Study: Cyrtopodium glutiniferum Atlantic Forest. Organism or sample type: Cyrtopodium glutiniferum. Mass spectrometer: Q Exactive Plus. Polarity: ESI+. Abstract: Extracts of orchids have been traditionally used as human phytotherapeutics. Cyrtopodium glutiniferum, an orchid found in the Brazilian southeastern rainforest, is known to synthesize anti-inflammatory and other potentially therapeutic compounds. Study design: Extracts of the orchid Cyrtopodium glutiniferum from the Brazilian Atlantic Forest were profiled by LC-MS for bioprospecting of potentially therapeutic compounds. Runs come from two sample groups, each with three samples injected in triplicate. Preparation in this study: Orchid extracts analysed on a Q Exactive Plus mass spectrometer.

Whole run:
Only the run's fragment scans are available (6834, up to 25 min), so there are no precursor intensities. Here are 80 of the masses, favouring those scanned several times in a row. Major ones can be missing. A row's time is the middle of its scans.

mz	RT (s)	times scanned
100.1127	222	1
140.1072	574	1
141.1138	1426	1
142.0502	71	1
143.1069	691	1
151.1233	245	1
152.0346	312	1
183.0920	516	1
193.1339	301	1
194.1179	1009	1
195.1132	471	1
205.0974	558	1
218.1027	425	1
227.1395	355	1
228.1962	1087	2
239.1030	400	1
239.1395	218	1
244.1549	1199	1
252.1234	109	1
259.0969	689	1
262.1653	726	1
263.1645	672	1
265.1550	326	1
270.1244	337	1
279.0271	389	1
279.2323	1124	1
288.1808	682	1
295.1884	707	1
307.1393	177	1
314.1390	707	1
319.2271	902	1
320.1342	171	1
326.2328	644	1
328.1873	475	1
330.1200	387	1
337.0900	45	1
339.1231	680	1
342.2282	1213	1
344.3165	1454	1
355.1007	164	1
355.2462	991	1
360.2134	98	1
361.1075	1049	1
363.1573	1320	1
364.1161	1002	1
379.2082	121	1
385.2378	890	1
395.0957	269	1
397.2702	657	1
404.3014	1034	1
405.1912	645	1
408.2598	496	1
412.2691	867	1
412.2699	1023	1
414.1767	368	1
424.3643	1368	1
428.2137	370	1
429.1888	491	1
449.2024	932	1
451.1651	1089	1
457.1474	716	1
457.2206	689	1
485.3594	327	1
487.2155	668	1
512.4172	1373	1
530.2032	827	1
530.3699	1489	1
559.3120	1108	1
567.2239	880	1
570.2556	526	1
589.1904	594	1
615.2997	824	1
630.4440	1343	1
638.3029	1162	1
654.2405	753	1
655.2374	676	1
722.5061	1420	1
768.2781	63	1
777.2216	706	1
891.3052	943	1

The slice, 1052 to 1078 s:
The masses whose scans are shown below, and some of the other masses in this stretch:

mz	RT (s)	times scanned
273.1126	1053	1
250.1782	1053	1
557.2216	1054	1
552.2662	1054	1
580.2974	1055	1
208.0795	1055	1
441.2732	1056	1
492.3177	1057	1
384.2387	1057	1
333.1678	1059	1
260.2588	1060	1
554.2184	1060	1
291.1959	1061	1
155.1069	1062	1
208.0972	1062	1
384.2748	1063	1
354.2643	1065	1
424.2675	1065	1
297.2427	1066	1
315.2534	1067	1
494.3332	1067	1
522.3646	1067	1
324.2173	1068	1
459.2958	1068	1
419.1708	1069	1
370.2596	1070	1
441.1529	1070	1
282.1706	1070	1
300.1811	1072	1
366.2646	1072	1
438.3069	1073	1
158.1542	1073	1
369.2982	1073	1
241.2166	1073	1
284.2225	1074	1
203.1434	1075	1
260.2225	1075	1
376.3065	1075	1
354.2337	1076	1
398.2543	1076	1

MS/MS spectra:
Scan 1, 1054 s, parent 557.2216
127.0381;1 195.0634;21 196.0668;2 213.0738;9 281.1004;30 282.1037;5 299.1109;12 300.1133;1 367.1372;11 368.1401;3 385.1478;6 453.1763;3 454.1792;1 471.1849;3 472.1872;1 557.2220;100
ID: [M+Na]+ of C24H38O13, probably CC(O)CC(=O)OC(C)CC(=O)OC(C)CC(=O)OC(C)CC(=O)OC(C)CC(=O)OC(C)CC(=O)O. Estimated probability 0.79. Likely class: Carboxylic acids and derivatives.
Annotated peaks: 557.2220 C24H38NaO13+ (precursor); 471.1849 C20H32NaO11+ (C4H6O2 lost); 453.1763 C20H30NaO10+ (C4H8O3 lost); 385.1478 C16H26NaO9+ (C8H12O4 lost); 367.1372 C16H24NaO8+ (C8H14O5 lost); 299.1109 C12H20NaO7+; 281.1004 C12H18NaO6+; 213.0738 C8H14NaO5+; 195.0634 C8H12NaO4+
Structure candidates for C24H38O13 [M+Na]+, most likely first: CC(O)CC(=O)OC(C)CC(=O)OC(C)CC(=O)OC(C)CC(=O)OC(C)CC(=O)OC(C)CC(=O)O, p=79%; something else, p=21%

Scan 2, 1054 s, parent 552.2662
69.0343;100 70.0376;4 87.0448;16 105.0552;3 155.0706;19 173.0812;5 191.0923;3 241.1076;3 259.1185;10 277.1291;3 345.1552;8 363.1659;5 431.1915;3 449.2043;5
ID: Elutes with scan 1, and the two masses fit one molecule, C24H38O13, as [M+Na]+ there and [M+NH4]+ here. [M+NH4]+ of C24H38O13, probably CC(O)CC(=O)OC(C)CC(=O)OC(C)CC(=O)OC(C)CC(=O)OC(C)CC(=O)OC(C)CC(=O)O. Estimated probability 0.78. Likely class: Carboxylic acids and derivatives.
Annotated peaks: 449.2043 C20H33O11+ (C4H9NO2 lost); 363.1659 C16H27O9+ (C8H15NO4 lost); 345.1552 C16H25O8+; 259.1185 C12H19O6+; 173.0812 C8H13O4+; 155.0706 C8H11O3+; 87.0448 C4H7O2+; 69.0343 C4H5O+
Structure candidates for C24H38O13 [M+NH4]+, most likely first: CC(O)CC(=O)OC(C)CC(=O)OC(C)CC(=O)OC(C)CC(=O)OC(C)CC(=O)OC(C)CC(=O)O, p=78%; something else, p=22%

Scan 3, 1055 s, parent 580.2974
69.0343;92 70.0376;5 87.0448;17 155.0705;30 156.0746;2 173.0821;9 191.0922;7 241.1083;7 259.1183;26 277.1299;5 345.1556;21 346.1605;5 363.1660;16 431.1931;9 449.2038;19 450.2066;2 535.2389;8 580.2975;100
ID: Ion C26H46NO13+, likely [M+NH4]+ of C26H42O13; structure open. Estimated probability 0.92.
Annotated peaks: 580.2975 C26H46NO13+ (precursor); 449.2038 C20H33O11+ (C6H13NO2 lost); 431.1931 C20H31O10+ (C6H15NO3 lost); 363.1660 C16H27O9+; 345.1556 C16H25O8+; 277.1299 C12H21O7+; 259.1183 C12H19O6+; 241.1083 C12H17O5+; 191.0922 C8H15O5+; 173.0821 C8H13O4+; 155.0705 C8H11O3+; 87.0448 C4H7O2+; 69.0343 C4H5O+
Structure candidates for C26H42O13 [M+NH4]+, most likely first: CCOC(=O)CC(C)OC(=O)CC(C)OC(=O)CC(C)OC(=O)CC(C)OC(=O)CC(C)OC(=O)CC(C)O (in silico), p=22%; something else, p=78%

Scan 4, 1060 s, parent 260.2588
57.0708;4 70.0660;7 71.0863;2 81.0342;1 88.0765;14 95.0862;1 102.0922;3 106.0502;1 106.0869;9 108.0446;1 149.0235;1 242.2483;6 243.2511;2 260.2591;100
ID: The ion is C15H34NO2+. Estimated probability 1.00.
Annotated peaks: 260.2591 C15H34NO2+ (precursor); 242.2483 C15H32NO+ (H2O lost); 95.0862 C7H11+; 71.0863 C5H11+ (C10H23NO2 lost); 57.0708 C4H9+

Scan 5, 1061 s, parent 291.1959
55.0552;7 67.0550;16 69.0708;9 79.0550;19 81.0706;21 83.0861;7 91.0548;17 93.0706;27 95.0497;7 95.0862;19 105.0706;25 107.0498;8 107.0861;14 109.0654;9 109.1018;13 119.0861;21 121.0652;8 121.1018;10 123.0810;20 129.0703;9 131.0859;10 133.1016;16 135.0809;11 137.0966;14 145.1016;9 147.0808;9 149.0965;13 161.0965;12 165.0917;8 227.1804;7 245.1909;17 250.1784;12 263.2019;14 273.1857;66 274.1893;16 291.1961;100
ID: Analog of 1,7,7-Trimethyl-1,2,3,3a,5a,6,7,8-Octahydrocyclopenta[c]pentalene-4-Carboxylic Acid (CC1CCC2C(C(=O)O)=CC3CC(C)(C)CC132); mass difference +56.0262, +C3H4O. Likely C18H26O3, observed as [M+H]+. The scaffold is a hypothesis.
Annotated peaks: 291.1961 C18H27O3+ (precursor); 273.1857 C18H25O2+ (H2O lost); 245.1909 C17H25O+ (CH2O2 lost); 161.0965 C11H13O+ (C7H14O2 lost); 149.0965 C10H13O+ (C8H14O2 lost); 147.0808 C10H11O+ (C8H16O2 lost); 145.1016 C11H13+ (C7H14O3 lost); 137.0966 C9H13O+ (C9H14O2 lost); 135.0809 C9H11O+ (C9H16O2 lost); 133.1016 C10H13+ (C8H14O3 lost); 131.0859 C10H11+ (C8H16O3 lost); 129.0703 C10H9+ (C8H18O3 lost); 123.0810 C8H11O+ (C10H16O2 lost); 121.1018 C9H13+ (C9H14O3 lost); 121.0652 C8H9O+ (C10H18O2 lost); 119.0861 C9H11+ (C9H16O3 lost); 109.1018 C8H13+ (C10H14O3 lost); 107.0861 C8H11+ (C10H16O3 lost); 107.0498 C7H7O+ (C11H20O2 lost); 105.0706 C8H9+ (C10H18O3 lost); 95.0862 C7H11+ (C11H16O3 lost); 95.0497 C6H7O+ (C12H20O2 lost); 93.0706 C7H9+ (C11H18O3 lost); 91.0548 C7H7+; 81.0706 C6H9+; 79.0550 C6H7+; 69.0708 C5H9+; 67.0550 C5H7+; 55.0552 C4H7+

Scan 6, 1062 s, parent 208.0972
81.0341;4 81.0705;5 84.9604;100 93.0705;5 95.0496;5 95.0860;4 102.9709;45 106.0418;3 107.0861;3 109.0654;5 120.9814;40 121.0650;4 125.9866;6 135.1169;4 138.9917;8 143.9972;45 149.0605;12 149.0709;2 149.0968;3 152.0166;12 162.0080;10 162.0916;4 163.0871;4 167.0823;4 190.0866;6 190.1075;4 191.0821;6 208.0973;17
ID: Best ion formula, uncertain: C11H14NO3+. This spectrum alone may not be enough to confirm it. Some main peaks are unassigned, so the spectrum may be mixed.

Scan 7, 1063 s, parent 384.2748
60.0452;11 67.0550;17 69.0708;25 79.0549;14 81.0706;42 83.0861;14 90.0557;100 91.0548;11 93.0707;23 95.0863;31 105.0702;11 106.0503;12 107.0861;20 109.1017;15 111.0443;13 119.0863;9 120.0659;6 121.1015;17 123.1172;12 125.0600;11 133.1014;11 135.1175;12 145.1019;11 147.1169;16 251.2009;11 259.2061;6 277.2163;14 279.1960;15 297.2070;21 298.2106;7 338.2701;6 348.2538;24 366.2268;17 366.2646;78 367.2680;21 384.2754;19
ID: Ion C21H38NO5+, likely [M+H]+ of C21H37NO5; structure open. Estimated probability 0.86.
Annotated peaks: 384.2754 C21H38NO5+ (precursor); 338.2701 C20H36NO3+ (CH2O2 lost); 297.2070 C17H29O4+ (C4H9NO lost); 279.1960 C17H27O3+ (C4H11NO2 lost); 259.2061 C18H27O+; 251.2009 C16H27O2+ (C5H11NO3 lost); 147.1169 C11H15+; 145.1019 C11H13+; 135.1175 C10H15+; 133.1014 C10H13+; 125.0600 C7H9O2+; 123.1172 C9H15+; 121.1015 C9H13+; 120.0659 C4H10NO3+; 119.0863 C9H11+; 111.0443 C6H7O2+; 109.1017 C8H13+; 107.0861 C8H11+; 106.0503 C3H8NO3+; 105.0702 C8H9+; 95.0863 C7H11+; 93.0707 C7H9+; 91.0548 C7H7+; 90.0557 C3H8NO2+; 83.0861 C6H11+; 81.0706 C6H9+; 79.0549 C6H7+; 69.0708 C5H9+; 67.0550 C5H7+; 60.0452 C2H6NO+

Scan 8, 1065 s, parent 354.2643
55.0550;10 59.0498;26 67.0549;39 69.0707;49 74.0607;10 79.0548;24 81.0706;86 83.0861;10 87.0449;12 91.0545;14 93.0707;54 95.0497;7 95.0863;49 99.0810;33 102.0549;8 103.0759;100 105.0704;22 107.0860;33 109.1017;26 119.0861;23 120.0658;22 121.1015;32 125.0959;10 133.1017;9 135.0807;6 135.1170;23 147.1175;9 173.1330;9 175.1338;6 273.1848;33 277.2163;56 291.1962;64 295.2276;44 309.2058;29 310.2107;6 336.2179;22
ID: The ion is C20H36NO4+. Estimated probability 1.00.
Annotated peaks: 295.2276 C18H31O3+ (C2H5NO lost); 291.1962 C18H27O3+; 175.1338 C9H19O3+ (C11H17NO lost); 173.1330 C13H17+; 147.1175 C11H15+; 135.1170 C10H15+; 135.0807 C9H11O+; 133.1017 C10H13+; 125.0959 C8H13O+; 121.1015 C9H13+; 120.0658 C4H10NO3+; 119.0861 C9H11+; 109.1017 C8H13+; 107.0860 C8H11+; 105.0704 C8H9+; 103.0759 C5H11O2+; 102.0549 C4H8NO2+; 99.0810 C6H11O+; 95.0863 C7H11+; 95.0497 C6H7O+; 93.0707 C7H9+; 91.0545 C7H7+; 87.0449 C4H7O2+; 83.0861 C6H11+; 81.0706 C6H9+; 79.0548 C6H7+; 74.0607 C3H8NO+; 69.0707 C5H9+; 67.0549 C5H7+; 59.0498 C3H7O+; 55.0550 C4H7+

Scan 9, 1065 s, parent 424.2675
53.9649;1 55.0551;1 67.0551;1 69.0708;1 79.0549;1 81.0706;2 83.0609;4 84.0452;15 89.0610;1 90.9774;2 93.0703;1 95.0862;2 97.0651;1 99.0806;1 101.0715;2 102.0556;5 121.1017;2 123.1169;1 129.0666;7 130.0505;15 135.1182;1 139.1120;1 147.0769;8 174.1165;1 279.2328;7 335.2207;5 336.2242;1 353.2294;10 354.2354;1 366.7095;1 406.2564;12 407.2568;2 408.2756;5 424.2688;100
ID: Ion C21H39NNaO6+, likely [M+Na]+ of C21H39NO6; structure open. A better scan would help confirm this. Estimated probability 0.91.
Annotated peaks: 424.2688 C21H39NNaO6+ (precursor); 335.2207 C18H32NaO4+ (C3H7NO2 lost); 279.2328 C18H31O2+ (C3H8NNaO4 lost); 139.1120 C9H15O+; 135.1182 C10H15+; 130.0505 C5H8NO3+; 123.1169 C9H15+; 121.1017 C9H13+; 102.0556 C4H8NO2+; 99.0806 C6H11O+; 97.0651 C6H9O+; 95.0862 C7H11+; 93.0703 C7H9+; 84.0452 C4H6NO+; 81.0706 C6H9+; 79.0549 C6H7+; 69.0708 C5H9+; 67.0551 C5H7+; 55.0551 C4H7+

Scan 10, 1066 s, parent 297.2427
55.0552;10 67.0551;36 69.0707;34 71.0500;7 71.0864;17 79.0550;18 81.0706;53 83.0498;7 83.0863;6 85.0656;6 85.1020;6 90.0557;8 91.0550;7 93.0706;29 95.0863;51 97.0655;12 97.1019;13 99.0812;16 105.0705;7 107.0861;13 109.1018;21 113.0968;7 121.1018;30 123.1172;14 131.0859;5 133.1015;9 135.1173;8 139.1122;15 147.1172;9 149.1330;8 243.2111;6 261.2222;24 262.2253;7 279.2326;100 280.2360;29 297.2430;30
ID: The ion is C18H33O3+. Estimated probability 1.00.
Annotated peaks: 297.2430 C18H33O3+ (precursor); 279.2326 C18H31O2+ (H2O lost); 261.2222 C18H29O+ (2 H2O lost); 243.2111 C18H27+ (3 H2O lost); 149.1330 C11H17+ (C7H16O3 lost); 147.1172 C11H15+; 139.1122 C9H15O+ (C9H18O2 lost); 135.1173 C10H15+ (C8H18O3 lost); 133.1015 C10H13+; 131.0859 C10H11+; 123.1172 C9H15+ (C9H18O3 lost); 121.1018 C9H13+ (C9H20O3 lost); 113.0968 C7H13O+ (C11H20O2 lost); 109.1018 C8H13+ (C10H20O3 lost); 107.0861 C8H11+ (C10H22O3 lost); 105.0705 C8H9+; 99.0812 C6H11O+ (C12H22O2 lost); 97.1019 C7H13+; 97.0655 C6H9O+; 95.0863 C7H11+; 93.0706 C7H9+; 91.0550 C7H7+; 85.1020 C6H13+; 85.0656 C5H9O+; 83.0863 C6H11+; 83.0498 C5H7O+; 81.0706 C6H9+; 79.0550 C6H7+; 71.0864 C5H11+; 71.0500 C4H7O+; 69.0707 C5H9+; 67.0551 C5H7+; 55.0552 C4H7+

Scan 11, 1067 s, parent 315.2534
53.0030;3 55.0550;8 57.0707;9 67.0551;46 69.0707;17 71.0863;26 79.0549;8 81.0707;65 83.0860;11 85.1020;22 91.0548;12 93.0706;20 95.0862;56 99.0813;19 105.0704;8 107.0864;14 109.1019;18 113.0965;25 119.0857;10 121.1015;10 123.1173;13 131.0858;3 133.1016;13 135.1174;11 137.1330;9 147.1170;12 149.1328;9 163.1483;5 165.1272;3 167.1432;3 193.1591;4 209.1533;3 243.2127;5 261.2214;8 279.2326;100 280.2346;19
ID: The ion is C18H35O4+. Estimated probability 1.00. Likely class: Fatty Acyls.
Annotated peaks: 279.2326 C18H31O2+ (2 H2O lost); 243.2127 C18H27+; 163.1483 C12H19+; 149.1328 C11H17+; 147.1170 C11H15+; 137.1330 C10H17+ (C8H18O4 lost); 135.1174 C10H15+; 133.1016 C10H13+; 123.1173 C9H15+ (C9H20O4 lost); 121.1015 C9H13+; 119.0857 C9H11+; 113.0965 C7H13O+; 109.1019 C8H13+; 107.0864 C8H11+; 105.0704 C8H9+; 99.0813 C6H11O+; 95.0862 C7H11+; 93.0706 C7H9+; 91.0548 C7H7+; 85.1020 C6H13+; 83.0860 C6H11+; 81.0707 C6H9+; 79.0549 C6H7+; 71.0863 C5H11+; 69.0707 C5H9+; 67.0551 C5H7+; 57.0707 C4H9+; 55.0550 C4H7+

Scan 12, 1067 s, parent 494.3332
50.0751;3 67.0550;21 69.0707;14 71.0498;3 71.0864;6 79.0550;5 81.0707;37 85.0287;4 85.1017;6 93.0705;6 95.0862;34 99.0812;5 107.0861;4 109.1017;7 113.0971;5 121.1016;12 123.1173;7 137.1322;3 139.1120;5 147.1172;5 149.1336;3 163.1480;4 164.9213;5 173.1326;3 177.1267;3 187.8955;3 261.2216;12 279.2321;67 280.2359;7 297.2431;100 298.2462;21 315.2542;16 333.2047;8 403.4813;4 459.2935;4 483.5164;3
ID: Ion C24H48NO9+, likely [M+NH4]+ of C24H44O9; structure open. Estimated probability 0.94.
Annotated peaks: 315.2542 C18H35O4+ (C6H13NO5 lost); 297.2431 C18H33O3+ (C6H15NO6 lost); 163.1480 C12H19+; 147.1172 C11H15+; 139.1120 C9H15O+; 123.1173 C9H15+; 121.1016 C9H13+; 113.0971 C7H13O+; 109.1017 C8H13+; 99.0812 C6H11O+; 95.0862 C7H11+; 93.0705 C7H9+; 85.1017 C6H13+; 81.0707 C6H9+; 79.0550 C6H7+; 71.0864 C5H11+; 69.0707 C5H9+; 67.0550 C5H7+

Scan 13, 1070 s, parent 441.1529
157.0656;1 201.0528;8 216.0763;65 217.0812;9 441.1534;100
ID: Ion C22H26NaO8+, likely [M+Na]+ of C22H26O8; structure open. Estimated probability 0.96.
Annotated peaks: 441.1534 C22H26NaO8+ (precursor); 216.0763 C11H13NaO3+•; 201.0528 C10H10NaO3+

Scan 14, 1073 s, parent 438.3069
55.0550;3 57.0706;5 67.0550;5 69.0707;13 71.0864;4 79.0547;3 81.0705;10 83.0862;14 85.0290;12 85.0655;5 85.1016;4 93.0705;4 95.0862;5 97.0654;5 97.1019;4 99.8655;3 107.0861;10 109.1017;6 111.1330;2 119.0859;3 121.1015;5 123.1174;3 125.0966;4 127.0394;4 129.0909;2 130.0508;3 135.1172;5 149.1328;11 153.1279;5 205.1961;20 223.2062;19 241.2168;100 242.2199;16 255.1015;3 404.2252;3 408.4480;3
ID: Ion C21H44NO8+, likely [M+NH4]+ of C21H40O8; structure open. Estimated probability 0.98.
Annotated peaks: 241.2168 C15H29O2+ (C6H15NO6 lost); 223.2062 C15H27O+; 205.1961 C15H25+; 153.1279 C10H17O+; 149.1328 C11H17+; 135.1172 C10H15+; 125.0966 C8H13O+; 121.1015 C9H13+; 109.1017 C8H13+; 107.0861 C8H11+; 97.1019 C7H13+; 97.0654 C6H9O+; 95.0862 C7H11+; 93.0705 C7H9+; 85.1016 C6H13+; 85.0655 C5H9O+; 85.0290 C4H5O2+; 83.0862 C6H11+; 81.0705 C6H9+; 69.0707 C5H9+; 67.0550 C5H7+; 57.0706 C4H9+

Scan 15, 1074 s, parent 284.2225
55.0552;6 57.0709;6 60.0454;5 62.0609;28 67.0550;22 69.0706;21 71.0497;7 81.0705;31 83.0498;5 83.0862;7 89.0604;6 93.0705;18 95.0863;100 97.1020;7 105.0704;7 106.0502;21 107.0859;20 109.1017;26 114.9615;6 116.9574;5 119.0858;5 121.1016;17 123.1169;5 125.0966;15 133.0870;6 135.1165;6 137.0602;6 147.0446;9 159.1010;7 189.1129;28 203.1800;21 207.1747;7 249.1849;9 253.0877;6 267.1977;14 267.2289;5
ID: The ion is C16H30NO3+. Estimated probability 1.00.
Annotated peaks: 267.1977 C16H27O3+ (NH3 lost); 207.1747 C14H23O+ (C2H7NO2 lost); 203.1800 C15H23+; 137.0602 C8H9O2+; 125.0966 C8H13O+ (C8H17NO2 lost); 123.1169 C9H15+ (C7H15NO3 lost); 121.1016 C9H13+ (C7H17NO3 lost); 119.0858 C9H11+; 109.1017 C8H13+ (C8H17NO3 lost); 107.0859 C8H11+ (C8H19NO3 lost); 105.0704 C8H9+; 97.1020 C7H13+ (C9H17NO3 lost); 95.0863 C7H11+ (C9H19NO3 lost); 93.0705 C7H9+ (C9H21NO3 lost); 83.0862 C6H11+; 83.0498 C5H7O+; 81.0705 C6H9+; 71.0497 C4H7O+; 69.0706 C5H9+; 67.0550 C5H7+; 57.0709 C4H9+; 55.0552 C4H7+

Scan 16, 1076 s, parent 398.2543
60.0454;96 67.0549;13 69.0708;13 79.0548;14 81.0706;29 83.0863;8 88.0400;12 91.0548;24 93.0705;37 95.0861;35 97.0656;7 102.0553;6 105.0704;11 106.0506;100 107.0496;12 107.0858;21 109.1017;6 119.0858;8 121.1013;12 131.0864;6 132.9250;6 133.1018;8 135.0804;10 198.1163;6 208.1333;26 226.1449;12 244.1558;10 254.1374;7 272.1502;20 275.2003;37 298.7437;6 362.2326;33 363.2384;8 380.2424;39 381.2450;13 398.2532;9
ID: The ion is C21H36NO6+. Estimated probability 1.00.
Annotated peaks: 398.2532 C21H36NO6+ (precursor); 272.1502 C13H22NO5+ (C8H14O lost); 244.1558 C12H22NO4+ (C9H14O2 lost); 226.1449 C12H20NO3+ (C9H16O3 lost); 135.0804 C9H11O+; 133.1018 C10H13+; 131.0864 C10H11+; 121.1013 C9H13+; 119.0858 C9H11+; 109.1017 C8H13+; 107.0858 C8H11+; 107.0496 C7H7O+; 106.0506 C3H8NO3+; 105.0704 C8H9+; 102.0553 C4H8NO2+; 97.0656 C6H9O+; 95.0861 C7H11+; 93.0705 C7H9+; 91.0548 C7H7+; 88.0400 C3H6NO2+; 83.0863 C6H11+; 81.0706 C6H9+; 79.0548 C6H7+; 69.0708 C5H9+; 67.0549 C5H7+; 60.0454 C2H6NO+

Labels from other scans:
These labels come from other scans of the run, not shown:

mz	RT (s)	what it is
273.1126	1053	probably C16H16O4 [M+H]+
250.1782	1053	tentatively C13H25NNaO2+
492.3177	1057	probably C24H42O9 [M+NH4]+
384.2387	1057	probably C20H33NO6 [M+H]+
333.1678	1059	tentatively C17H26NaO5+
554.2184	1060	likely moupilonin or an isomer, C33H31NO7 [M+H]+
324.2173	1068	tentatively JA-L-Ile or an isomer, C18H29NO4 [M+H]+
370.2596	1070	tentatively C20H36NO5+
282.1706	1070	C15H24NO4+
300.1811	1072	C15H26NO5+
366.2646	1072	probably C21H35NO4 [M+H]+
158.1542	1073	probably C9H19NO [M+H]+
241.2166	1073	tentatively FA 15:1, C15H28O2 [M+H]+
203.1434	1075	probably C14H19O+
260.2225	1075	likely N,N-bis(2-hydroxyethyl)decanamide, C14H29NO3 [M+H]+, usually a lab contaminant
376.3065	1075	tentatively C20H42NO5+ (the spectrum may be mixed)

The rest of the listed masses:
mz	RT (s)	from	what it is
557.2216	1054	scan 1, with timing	probably [M+Na]+ of the molecule that gives 552.2662 (C24H38O13), usually a lab contaminant
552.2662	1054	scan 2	likely CC(O)CC(=O)OC(C)CC(=O)OC(C)CC(=O)OC(C)CC(=O)OC(C)CC(=O)OC(C)CC(=O)O, C24H38O13 [M+NH4]+, usually a lab contaminant
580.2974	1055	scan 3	probably C26H42O13 [M+NH4]+
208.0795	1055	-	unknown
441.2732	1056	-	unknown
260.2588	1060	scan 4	C15H34NO2+
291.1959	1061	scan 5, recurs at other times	probably C18H26O3 [M+H]+ (perhaps background, or a peak's tail)
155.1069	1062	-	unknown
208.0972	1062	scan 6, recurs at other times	tentatively C11H14NO3+ (the spectrum may be mixed) (perhaps background, or a peak's tail)
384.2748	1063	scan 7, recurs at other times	probably C21H37NO5 [M+H]+ (perhaps background, or a peak's tail)
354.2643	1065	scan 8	C20H36NO4+
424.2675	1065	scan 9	probably C21H39NO6 [M+Na]+
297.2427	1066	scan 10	C18H33O3+
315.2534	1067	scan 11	C18H35O4+
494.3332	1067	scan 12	probably C24H44O9 [M+NH4]+
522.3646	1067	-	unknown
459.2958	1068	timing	probably [M+H-H2O]+ of the molecule that gives 494.3332 (C24H44O9)
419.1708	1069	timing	probably [M+H]+ of the molecule that gives 441.1529 (C22H26O8)
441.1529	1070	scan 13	probably C22H26O8 [M+Na]+
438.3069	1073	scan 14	probably C21H40O8 [M+NH4]+
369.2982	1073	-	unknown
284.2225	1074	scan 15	C16H30NO3+
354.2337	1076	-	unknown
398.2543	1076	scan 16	C21H36NO6+

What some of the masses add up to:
- At 1054 s, 2 masses probably come from one molecule, likely CC(O)CC(=O)OC(C)CC(=O)OC(C)CC(=O)OC(C)CC(=O)OC(C)CC(=O)OC(C)CC(=O)O (C24H38O13), usually a lab contaminant: 552.2662 [M+NH4]+ and 557.2216 [M+Na]+.
- At 1067 s, 2 masses probably come from one molecule, C24H44O9: 494.3332 [M+NH4]+ and 459.2958 [M+H-H2O]+.
- At 1070 s, 2 masses probably come from one molecule, C22H26O8: 441.1529 [M+Na]+ and 419.1708 [M+H]+.